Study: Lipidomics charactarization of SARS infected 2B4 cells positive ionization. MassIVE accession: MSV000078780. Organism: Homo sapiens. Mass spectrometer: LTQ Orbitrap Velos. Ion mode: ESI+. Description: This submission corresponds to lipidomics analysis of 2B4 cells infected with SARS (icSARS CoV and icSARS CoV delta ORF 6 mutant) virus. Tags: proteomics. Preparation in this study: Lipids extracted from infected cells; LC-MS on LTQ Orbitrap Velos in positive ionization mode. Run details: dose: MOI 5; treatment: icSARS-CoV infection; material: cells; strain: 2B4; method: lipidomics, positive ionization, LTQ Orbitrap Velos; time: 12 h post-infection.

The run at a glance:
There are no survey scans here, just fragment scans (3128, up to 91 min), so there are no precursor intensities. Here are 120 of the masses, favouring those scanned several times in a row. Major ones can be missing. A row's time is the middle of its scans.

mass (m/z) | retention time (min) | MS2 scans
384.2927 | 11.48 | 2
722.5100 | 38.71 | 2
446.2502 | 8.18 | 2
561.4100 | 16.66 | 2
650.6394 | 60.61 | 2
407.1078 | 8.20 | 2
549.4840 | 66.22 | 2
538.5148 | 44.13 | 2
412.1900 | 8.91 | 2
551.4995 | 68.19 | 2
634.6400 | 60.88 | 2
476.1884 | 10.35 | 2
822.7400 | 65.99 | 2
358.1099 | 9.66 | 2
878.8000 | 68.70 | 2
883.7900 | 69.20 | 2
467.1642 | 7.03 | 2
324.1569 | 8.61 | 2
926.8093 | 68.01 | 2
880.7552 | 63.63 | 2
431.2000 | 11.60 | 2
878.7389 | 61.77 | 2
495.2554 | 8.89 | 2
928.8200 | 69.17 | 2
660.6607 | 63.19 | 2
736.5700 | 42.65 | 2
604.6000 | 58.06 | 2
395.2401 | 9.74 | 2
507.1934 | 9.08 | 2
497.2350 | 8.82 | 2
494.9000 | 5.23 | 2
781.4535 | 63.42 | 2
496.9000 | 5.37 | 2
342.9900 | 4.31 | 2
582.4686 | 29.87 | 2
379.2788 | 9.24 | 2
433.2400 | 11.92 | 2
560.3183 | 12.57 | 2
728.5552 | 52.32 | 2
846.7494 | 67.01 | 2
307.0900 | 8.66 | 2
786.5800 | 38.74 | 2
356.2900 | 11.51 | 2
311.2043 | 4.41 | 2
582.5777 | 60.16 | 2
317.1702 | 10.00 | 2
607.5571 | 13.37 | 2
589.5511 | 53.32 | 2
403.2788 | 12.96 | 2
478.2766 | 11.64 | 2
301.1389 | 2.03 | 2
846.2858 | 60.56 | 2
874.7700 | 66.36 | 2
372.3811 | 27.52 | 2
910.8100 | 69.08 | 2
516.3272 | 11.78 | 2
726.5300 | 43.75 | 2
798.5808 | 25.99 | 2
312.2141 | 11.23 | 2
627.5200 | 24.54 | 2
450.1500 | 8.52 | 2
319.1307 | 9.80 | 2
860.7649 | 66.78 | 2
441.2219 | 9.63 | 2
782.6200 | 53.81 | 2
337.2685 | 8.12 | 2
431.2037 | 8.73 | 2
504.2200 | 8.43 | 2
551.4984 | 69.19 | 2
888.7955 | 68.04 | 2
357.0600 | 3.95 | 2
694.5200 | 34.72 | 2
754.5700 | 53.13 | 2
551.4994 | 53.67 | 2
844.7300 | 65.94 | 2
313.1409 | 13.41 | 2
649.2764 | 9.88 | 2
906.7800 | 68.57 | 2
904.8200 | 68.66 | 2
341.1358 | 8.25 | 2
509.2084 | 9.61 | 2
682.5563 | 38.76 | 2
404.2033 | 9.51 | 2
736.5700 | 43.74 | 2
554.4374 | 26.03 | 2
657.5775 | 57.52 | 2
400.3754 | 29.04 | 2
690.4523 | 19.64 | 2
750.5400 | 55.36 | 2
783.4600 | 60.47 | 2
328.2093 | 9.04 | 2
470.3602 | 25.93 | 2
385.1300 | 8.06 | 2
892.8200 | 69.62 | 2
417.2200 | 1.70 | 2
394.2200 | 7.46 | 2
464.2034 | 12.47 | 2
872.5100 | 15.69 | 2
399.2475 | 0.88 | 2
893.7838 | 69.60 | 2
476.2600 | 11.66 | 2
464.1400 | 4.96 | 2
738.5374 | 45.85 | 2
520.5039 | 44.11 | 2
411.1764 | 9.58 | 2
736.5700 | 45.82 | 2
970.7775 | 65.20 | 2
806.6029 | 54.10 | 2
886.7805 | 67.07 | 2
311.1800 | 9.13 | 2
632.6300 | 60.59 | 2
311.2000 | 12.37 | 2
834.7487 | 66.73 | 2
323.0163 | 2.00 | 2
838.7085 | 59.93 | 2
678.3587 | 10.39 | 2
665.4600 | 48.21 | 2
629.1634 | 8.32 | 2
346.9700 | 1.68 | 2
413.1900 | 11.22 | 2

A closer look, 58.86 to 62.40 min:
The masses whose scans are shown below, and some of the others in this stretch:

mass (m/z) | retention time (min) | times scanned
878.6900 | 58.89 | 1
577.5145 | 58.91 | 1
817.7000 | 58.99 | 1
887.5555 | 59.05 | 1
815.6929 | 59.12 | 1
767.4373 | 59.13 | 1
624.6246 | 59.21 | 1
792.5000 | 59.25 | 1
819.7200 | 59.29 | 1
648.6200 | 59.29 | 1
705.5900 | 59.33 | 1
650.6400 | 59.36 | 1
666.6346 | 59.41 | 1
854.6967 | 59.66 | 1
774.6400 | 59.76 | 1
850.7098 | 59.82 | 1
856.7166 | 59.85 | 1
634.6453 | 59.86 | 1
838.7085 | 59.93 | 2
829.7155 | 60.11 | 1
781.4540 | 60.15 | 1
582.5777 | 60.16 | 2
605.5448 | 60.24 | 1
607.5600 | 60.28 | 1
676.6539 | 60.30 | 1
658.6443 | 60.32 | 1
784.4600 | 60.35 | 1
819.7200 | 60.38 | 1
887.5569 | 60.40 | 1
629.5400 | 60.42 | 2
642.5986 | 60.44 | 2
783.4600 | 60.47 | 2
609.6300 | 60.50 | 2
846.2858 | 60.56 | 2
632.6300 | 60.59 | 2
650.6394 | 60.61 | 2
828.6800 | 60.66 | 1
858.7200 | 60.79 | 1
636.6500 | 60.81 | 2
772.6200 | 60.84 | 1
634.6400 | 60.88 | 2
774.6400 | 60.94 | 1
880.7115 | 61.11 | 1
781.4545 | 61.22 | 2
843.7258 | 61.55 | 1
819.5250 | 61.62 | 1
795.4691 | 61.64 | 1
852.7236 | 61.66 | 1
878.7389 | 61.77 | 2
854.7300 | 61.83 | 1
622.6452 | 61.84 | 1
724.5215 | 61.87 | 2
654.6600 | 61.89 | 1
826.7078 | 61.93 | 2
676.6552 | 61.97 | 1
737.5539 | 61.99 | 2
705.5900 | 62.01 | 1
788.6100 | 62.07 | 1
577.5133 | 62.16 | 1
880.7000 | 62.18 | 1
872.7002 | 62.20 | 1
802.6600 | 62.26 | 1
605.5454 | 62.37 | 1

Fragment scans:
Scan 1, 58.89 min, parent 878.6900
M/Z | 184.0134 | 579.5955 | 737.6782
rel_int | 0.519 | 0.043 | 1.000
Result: Best ion formula, uncertain: C52H97NO7P+. A better scan would help confirm this. Estimated probability 0.53.
Peak formulas, by exact mass: 737.6782 C50H89O3+

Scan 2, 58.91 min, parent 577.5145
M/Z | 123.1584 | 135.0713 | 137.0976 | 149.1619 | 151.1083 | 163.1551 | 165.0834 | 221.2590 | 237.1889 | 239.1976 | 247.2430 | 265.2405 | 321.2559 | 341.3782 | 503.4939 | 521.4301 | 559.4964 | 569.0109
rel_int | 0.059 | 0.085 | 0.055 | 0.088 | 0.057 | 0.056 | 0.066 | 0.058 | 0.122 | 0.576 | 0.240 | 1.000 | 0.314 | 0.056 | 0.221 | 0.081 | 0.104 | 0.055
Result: The ion is C37H69O4+. A better scan would help confirm this.

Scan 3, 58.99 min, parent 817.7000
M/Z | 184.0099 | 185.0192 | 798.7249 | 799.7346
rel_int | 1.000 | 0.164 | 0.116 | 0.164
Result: Best ion formula, uncertain: C47H96N2O6P+. The selected precursor is its M+2 isotope peak.

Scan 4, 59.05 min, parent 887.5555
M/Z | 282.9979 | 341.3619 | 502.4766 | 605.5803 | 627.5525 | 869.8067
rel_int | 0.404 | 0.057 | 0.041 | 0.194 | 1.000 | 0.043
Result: Tentatively the lipid PI 38:4 (C47H83O13P, [M+H]+). A better scan would help confirm this. Estimated probability 0.67.
Peak formulas, by exact mass: 627.5525 C38H75O6+; 282.9979 C11H8O7P+

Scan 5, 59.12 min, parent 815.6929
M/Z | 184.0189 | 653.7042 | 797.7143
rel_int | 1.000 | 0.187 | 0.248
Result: Best ion formula, uncertain: C47H96N2O6P+.

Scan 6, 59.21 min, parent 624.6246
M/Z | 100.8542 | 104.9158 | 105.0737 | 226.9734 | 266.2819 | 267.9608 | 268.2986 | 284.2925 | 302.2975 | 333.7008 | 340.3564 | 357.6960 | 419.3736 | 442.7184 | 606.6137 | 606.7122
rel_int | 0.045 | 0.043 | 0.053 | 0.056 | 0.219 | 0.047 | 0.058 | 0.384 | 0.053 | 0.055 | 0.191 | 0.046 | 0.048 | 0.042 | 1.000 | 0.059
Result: Tentatively the lipid Cer 40:0;O2 (C40H81NO3, [M+H]+). Estimated probability 0.59.
Peak formulas, by exact mass: 606.6137 C40H80NO2+; 340.3564 C22H46NO+; 284.2925 C18H38NO+; 268.2986 C18H38N+; 266.2819 C18H36N+

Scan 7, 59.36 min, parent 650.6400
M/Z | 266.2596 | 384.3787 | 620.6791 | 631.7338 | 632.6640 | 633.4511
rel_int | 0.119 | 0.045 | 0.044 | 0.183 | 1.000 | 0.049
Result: Best ion formula, uncertain: C42H84NO3+. A better scan would help confirm this. Some main peaks are unassigned, so the spectrum may be mixed.

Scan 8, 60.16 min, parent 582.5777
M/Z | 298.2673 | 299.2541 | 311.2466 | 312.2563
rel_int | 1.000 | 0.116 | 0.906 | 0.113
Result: Best ion formula, uncertain: C37H76NO3+. A better scan would help confirm this.

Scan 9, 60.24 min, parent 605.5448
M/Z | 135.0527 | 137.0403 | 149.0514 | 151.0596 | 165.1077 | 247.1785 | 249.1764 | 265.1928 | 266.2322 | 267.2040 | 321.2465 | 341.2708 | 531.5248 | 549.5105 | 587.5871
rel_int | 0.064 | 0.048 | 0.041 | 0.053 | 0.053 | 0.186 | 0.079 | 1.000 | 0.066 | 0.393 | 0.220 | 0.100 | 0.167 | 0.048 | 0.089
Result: Ion C39H73O4+, likely [M+H-H2O]+ of C39H74O5; structure open. A better scan would help confirm this. Estimated probability 0.71.
Peak formulas, by exact mass: 265.1928 C20H25+

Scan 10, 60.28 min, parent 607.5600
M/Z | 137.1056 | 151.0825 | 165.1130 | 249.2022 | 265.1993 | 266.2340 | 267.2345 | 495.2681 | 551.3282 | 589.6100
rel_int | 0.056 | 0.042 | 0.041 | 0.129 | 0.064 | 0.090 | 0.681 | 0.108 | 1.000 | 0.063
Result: Best ion formula, uncertain: C39H75O4+. A better scan would help confirm this.

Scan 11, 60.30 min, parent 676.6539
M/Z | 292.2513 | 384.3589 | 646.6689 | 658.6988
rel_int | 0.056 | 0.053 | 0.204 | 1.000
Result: Reads as inorganic or metal-containing ion. Estimated probability 0.80.

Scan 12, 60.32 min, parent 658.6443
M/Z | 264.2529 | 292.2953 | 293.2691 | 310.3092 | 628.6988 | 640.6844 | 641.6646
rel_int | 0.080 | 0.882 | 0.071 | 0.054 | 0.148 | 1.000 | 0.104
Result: Best ion formula, uncertain: C44H84NO2+. A better scan would help confirm this. Some main peaks are unassigned, so the spectrum may be mixed.

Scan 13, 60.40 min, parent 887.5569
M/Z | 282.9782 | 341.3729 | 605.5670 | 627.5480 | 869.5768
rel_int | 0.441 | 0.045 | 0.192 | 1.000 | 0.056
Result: Tentatively the lipid PI 38:4 (C47H83O13P, [M+H]+). A better scan would help confirm this. Estimated probability 0.66.
Peak formulas, by exact mass: 627.5480 C45H71O+

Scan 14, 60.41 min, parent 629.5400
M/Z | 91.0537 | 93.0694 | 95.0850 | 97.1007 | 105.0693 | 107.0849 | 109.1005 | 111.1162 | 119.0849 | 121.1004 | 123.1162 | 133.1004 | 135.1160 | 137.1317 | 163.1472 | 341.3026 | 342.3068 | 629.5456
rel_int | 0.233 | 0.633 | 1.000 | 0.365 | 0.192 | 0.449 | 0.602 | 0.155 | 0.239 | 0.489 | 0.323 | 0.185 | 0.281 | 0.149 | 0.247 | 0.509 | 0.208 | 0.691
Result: Fragments with one fitting formula: 163.1472 C12H19+, 137.1317 C10H17+, 135.1160 C10H15+, 133.1004 C10H13+, 123.1162 C9H15+, 121.1004 C9H13+, 119.0849 C9H11+, 111.1162 C8H15+, 109.1005 C8H13+, 107.0849 C8H11+, 105.0693 C8H9+, 97.1007 C7H13+, 95.0850 C7H11+, 93.0694 C7H9+, 91.0537 C7H7+. Candidate ion formulas, none certain: C36H73N2O6+ 0.31. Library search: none.

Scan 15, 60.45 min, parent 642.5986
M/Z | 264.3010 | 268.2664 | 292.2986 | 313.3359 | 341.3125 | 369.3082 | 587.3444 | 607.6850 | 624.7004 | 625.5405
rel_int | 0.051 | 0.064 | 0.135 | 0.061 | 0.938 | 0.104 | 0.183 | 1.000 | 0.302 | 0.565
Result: Best ion formula, uncertain: C39H80NO5+. Some main peaks are unassigned, so the spectrum may be mixed.

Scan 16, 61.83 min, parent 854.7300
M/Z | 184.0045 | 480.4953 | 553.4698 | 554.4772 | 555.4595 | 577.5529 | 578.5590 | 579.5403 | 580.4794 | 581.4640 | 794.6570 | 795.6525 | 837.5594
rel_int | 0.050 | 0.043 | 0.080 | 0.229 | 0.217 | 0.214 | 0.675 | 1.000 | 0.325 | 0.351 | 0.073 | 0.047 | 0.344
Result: Best ion formula, uncertain: C51H98NO8+. The selected precursor is its M+2 isotope peak.

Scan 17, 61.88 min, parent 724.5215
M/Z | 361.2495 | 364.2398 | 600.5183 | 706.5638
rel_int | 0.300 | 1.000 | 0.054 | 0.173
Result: The ion is C41H75NO7P+. A better scan would help confirm this.

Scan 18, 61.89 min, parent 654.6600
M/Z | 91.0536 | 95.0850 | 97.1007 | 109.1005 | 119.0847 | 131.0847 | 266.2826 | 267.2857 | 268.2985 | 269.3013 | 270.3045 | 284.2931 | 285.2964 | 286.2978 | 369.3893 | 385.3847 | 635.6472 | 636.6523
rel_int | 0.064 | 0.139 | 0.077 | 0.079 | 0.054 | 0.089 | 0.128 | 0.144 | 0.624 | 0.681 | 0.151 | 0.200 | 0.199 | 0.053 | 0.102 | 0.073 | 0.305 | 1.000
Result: Fragments with one fitting formula: 131.0847 C10H11+, 119.0847 C9H11+, 109.1005 C8H13+, 97.1007 C7H13+, 95.0850 C7H11+, 91.0536 C7H7+. Formula: undetermined. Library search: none.

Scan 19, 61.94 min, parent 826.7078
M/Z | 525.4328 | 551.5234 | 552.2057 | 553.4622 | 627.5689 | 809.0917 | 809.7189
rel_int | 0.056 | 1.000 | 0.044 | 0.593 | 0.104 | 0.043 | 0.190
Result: The ion is C49H96NO8+. A better scan would help confirm this. Estimated probability 0.96.

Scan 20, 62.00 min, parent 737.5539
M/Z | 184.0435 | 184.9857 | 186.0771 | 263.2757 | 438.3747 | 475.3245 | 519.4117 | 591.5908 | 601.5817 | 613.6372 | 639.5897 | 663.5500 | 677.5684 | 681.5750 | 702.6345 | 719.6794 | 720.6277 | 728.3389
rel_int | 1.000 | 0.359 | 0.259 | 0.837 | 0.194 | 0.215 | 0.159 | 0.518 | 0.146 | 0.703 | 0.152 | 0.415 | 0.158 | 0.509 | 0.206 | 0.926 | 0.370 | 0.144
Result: Best ion formula, uncertain: C42H78N2O6P+. A better scan would help confirm this.

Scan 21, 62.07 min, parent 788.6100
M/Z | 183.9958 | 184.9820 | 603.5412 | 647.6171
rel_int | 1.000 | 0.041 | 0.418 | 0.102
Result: The ion is C44H87NO8P+. A better scan would help confirm this.

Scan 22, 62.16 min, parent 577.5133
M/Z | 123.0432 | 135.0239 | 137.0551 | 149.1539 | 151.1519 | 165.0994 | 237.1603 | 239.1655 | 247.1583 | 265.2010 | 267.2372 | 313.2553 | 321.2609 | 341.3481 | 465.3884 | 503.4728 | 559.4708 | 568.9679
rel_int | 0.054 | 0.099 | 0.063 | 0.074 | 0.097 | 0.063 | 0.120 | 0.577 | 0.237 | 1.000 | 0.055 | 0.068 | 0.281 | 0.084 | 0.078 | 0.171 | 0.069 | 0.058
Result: Best ion formula, uncertain: C37H69O4+. A better scan would help confirm this.

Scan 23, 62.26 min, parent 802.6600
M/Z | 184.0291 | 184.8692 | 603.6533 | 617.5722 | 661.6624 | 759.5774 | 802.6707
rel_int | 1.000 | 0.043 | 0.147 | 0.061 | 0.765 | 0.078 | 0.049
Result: Best ion formula, uncertain: C46H93NO7P+. A better scan would help confirm this. Estimated probability 0.52.

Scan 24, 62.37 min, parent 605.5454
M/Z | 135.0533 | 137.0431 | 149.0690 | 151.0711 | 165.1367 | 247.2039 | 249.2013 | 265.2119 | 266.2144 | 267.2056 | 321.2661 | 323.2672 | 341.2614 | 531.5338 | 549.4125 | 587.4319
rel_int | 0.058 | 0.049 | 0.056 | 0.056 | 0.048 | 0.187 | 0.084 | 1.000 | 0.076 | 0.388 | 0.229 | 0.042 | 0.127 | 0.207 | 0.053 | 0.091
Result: The ion is C39H73O4+. A better scan would help confirm this.

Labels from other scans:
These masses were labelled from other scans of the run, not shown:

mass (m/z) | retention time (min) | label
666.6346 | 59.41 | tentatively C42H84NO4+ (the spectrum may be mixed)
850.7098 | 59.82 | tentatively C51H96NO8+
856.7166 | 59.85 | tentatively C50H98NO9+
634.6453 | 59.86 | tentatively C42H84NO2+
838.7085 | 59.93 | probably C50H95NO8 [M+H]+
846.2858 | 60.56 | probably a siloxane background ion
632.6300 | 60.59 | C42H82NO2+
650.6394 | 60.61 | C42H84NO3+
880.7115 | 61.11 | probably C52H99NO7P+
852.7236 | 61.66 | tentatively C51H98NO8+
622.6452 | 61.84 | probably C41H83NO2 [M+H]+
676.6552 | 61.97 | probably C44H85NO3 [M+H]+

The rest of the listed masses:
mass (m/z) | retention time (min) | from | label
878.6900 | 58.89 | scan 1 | tentatively C52H97NO7P+
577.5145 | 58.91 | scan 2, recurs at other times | probably C37H69O4+ (perhaps background, or a peak's tail)
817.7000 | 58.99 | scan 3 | perhaps an isotope peak of C47H96N2O6P+
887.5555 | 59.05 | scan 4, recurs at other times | tentatively PI 38:4, C47H83O13P [M+H]+ (perhaps background, or a peak's tail)
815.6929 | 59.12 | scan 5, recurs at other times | tentatively C47H96N2O6P+ (perhaps background, or a peak's tail)
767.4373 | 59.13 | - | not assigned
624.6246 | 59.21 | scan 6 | tentatively Cer 40:0;O2, C40H81NO3 [M+H]+
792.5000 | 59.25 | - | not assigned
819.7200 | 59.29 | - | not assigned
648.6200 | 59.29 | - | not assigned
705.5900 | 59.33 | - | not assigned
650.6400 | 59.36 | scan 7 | tentatively C42H84NO3+ (the spectrum may be mixed)
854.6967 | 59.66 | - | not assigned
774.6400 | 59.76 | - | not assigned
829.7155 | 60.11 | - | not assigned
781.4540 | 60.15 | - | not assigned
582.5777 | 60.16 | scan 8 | tentatively C37H76NO3+
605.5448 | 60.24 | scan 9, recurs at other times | probably C39H74O5 [M+H-H2O]+ (perhaps background, or a peak's tail)
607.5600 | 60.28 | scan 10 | tentatively C39H75O4+
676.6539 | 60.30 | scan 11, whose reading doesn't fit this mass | not assigned
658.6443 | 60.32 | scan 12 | tentatively C44H84NO2+ (the spectrum may be mixed)
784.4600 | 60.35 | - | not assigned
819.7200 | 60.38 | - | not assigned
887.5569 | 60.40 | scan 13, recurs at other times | tentatively PI 38:4, C47H83O13P [M+H]+ (perhaps background, or a peak's tail)
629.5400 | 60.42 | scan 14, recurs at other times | not assigned (perhaps background, or a peak's tail)
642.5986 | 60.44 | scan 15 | tentatively C39H80NO5+ (the spectrum may be mixed)
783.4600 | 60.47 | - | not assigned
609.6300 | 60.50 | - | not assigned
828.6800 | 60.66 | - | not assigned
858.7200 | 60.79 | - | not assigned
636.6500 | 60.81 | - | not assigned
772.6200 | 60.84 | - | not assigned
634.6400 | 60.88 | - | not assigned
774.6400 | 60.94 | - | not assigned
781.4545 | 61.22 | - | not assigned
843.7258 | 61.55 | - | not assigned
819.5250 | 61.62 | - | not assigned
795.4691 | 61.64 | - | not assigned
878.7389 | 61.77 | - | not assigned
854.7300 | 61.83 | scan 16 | perhaps an isotope peak of C51H98NO8+
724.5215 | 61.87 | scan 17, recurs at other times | probably C41H75NO7P+ (perhaps background, or a peak's tail)
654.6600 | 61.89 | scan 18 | not assigned
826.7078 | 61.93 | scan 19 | probably C49H96NO8+
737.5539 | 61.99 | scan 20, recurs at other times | tentatively C42H78N2O6P+ (perhaps background, or a peak's tail)
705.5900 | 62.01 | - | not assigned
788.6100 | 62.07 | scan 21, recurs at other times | probably C44H87NO8P+ (perhaps background, or a peak's tail)
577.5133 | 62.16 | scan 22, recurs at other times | tentatively C37H69O4+ (perhaps background, or a peak's tail)
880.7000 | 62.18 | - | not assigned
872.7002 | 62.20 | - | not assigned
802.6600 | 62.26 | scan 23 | tentatively C46H93NO7P+
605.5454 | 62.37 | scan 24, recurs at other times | probably C39H73O4+ (perhaps background, or a peak's tail)